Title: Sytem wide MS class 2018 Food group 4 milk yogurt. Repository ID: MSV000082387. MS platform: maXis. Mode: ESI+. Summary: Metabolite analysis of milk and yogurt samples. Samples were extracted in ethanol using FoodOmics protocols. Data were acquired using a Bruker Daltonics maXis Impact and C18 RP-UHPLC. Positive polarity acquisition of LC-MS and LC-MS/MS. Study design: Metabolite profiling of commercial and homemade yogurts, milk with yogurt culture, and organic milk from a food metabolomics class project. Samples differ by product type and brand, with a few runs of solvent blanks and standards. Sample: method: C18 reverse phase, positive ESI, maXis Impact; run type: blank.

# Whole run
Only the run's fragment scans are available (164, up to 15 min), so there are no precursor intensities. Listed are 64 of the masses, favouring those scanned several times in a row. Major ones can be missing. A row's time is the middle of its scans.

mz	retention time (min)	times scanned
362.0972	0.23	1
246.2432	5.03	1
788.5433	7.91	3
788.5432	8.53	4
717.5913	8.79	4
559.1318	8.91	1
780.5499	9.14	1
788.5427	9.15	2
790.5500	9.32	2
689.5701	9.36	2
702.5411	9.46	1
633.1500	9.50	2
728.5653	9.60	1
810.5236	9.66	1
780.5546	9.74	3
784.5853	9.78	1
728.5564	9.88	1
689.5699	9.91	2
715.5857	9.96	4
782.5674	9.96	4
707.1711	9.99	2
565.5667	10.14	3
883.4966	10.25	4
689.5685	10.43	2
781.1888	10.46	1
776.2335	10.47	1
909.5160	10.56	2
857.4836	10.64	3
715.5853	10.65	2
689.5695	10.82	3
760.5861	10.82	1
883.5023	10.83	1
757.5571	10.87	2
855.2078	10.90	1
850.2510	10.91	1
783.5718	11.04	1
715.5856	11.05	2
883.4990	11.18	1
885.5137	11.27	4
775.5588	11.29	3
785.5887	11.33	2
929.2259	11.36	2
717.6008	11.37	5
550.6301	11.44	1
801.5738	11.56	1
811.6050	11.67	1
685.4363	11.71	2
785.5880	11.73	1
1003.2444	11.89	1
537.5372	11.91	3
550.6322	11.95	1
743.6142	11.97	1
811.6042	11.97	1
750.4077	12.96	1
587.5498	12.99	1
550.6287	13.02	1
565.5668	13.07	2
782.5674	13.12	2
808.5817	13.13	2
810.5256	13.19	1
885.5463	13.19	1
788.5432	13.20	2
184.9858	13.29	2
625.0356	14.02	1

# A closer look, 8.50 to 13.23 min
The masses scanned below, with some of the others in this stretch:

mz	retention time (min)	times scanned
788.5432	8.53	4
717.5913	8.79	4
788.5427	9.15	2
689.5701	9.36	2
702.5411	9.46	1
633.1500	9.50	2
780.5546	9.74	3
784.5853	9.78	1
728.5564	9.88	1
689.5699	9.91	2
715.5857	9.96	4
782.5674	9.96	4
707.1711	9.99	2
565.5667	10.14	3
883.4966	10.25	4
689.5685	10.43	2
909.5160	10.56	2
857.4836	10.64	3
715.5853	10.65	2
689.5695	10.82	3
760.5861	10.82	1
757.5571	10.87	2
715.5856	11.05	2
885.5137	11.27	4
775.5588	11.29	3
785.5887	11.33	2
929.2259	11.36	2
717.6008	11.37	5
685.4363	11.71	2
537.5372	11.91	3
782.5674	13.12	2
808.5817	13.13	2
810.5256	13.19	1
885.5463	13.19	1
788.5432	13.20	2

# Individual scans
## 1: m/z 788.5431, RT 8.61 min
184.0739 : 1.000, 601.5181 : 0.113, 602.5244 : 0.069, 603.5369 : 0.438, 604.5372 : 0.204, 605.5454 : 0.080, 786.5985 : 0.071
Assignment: Ion C42H79NO10P+, likely [M+H]+ of C42H78NO10P; structure open.

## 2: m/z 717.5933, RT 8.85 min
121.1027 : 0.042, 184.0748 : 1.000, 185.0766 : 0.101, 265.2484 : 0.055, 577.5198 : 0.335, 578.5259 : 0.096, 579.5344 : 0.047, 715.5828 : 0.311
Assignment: Fragments are those of a sphingomyelin. Mass fits SM 35:1;O2, C40H81N2O6P, as [M+H]+.

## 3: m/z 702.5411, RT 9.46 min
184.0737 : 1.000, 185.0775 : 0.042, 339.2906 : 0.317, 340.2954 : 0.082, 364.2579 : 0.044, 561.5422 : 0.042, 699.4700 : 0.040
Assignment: Formula only (level 4): ion C39H77NO7P+; adduct uncertain.

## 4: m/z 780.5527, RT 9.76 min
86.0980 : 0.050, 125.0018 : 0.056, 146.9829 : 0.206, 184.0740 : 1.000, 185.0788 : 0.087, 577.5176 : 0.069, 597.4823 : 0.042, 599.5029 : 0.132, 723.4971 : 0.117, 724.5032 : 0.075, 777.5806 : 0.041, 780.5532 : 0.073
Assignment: [M+H]+ of PC 36:5, C44H78NO8P.

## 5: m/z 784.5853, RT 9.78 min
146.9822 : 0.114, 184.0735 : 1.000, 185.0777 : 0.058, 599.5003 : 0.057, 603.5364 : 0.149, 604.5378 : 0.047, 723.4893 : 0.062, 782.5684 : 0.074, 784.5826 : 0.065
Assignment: Ion C44H83NO8P+, likely [M+H]+ of C44H82NO8P; structure open. Class: Glycerophospholipids.

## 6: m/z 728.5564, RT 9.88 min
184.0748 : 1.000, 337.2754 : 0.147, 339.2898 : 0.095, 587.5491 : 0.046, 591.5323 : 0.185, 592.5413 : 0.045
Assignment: Ion formula C41H79NO7P+; adduct and structure open. Class: Glycerophospholipids.

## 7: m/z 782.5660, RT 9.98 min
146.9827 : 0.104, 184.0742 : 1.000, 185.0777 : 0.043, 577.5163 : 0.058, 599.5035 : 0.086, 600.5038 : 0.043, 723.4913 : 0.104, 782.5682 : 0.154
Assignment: Ion formula C42H82NNaO8P+; adduct and structure open.

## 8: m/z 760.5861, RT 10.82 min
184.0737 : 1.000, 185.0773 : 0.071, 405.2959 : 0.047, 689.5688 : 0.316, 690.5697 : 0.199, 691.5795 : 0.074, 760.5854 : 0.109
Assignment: Fragments are those of a phosphatidylcholine. Mass fits PC 34:1, C42H82NO8P, as [M+H]+.

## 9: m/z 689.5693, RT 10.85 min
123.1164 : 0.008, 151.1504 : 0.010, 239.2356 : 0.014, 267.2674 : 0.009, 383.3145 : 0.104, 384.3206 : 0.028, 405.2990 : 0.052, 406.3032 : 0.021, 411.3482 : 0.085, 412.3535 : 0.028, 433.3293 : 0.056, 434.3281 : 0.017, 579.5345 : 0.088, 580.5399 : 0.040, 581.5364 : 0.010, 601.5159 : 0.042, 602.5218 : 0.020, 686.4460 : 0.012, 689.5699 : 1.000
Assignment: Ion C41H78NaO6+, likely [M+Na]+ of C41H78O6; structure open.

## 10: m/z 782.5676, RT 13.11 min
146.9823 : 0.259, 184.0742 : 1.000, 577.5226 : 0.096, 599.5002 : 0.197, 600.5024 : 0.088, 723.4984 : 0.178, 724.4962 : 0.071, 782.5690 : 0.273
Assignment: Ion formula C42H82NNaO8P+; adduct and structure open.

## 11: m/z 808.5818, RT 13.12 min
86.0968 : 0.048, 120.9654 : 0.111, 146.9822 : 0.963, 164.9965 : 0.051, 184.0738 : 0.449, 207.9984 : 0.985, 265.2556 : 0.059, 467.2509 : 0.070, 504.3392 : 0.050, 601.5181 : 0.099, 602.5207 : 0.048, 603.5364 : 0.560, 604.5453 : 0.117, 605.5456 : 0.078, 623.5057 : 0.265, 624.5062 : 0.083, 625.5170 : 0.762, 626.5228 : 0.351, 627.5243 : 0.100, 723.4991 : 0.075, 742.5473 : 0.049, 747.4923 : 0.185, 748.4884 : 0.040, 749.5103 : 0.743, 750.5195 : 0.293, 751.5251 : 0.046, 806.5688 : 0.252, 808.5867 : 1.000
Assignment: Ion formula probably C44H84NNaO8P+. Class: Glycerophospholipids.

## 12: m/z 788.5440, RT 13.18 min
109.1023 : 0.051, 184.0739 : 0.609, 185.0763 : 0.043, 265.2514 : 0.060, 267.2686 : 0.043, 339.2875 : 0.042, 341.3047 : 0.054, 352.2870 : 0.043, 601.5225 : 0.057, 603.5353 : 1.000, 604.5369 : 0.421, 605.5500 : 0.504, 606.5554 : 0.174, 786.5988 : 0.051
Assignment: PS 36:2, C42H78NO10P, [M+H]+; phosphatidylserine by its class-specific fragments.

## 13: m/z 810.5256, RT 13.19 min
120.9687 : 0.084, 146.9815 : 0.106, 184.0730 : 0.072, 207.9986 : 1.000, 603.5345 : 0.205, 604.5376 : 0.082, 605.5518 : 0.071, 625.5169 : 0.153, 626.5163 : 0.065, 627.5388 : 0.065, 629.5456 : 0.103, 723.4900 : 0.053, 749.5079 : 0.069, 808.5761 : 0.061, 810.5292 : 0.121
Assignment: Elutes with scan 12, and the two masses fit one molecule, C42H78NO10P, as [M+H]+ there and [M+Na]+ here. So this ion is probably C42H78NNaO10P+.

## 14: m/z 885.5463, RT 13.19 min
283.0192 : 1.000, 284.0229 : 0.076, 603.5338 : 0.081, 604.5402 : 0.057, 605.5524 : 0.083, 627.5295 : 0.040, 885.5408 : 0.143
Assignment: Ion C45H83NaO13P+, likely [M+Na]+ of C45H83O13P; structure open. Class: Glycerophospholipids.

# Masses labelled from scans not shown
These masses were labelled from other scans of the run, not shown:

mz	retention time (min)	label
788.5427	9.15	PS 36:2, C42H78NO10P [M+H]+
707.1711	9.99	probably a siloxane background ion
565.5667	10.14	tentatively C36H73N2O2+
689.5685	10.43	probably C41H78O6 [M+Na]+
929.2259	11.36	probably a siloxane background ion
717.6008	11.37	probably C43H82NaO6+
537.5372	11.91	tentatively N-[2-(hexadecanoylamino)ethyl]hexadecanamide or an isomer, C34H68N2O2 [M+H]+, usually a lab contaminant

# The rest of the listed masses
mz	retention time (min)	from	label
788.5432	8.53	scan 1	probably C42H78NO10P [M+H]+
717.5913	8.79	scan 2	SM 35:1;O2, C40H81N2O6P [M+H]+
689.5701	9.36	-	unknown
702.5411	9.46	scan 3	C39H77NO7P+
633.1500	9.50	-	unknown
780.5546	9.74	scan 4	PC 36:5, C44H78NO8P [M+H]+
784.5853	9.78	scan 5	probably C44H82NO8P [M+H]+
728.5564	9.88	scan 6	C41H79NO7P+
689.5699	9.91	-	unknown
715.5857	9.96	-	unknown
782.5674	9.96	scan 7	C42H82NNaO8P+
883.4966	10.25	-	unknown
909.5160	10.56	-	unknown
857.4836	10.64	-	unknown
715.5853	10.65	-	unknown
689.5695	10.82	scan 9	probably C41H78O6 [M+Na]+
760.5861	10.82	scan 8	PC 34:1, C42H82NO8P [M+H]+
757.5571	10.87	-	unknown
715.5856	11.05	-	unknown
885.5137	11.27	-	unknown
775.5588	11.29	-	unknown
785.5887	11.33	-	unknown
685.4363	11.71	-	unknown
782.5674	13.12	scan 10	C42H82NNaO8P+
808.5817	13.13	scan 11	tentatively C44H84NNaO8P+
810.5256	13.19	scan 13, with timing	probably [M+Na]+ of the molecule that gives 788.5432 (PS 36:2)
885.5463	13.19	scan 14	probably C45H83O13P [M+Na]+
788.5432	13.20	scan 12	PS 36:2, C42H78NO10P [M+H]+

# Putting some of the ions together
- At 13.20 min, 2 masses probably come from one molecule, PS 36:2 (C42H78NO10P): 788.5432 [M+H]+ and 810.5256 [M+Na]+.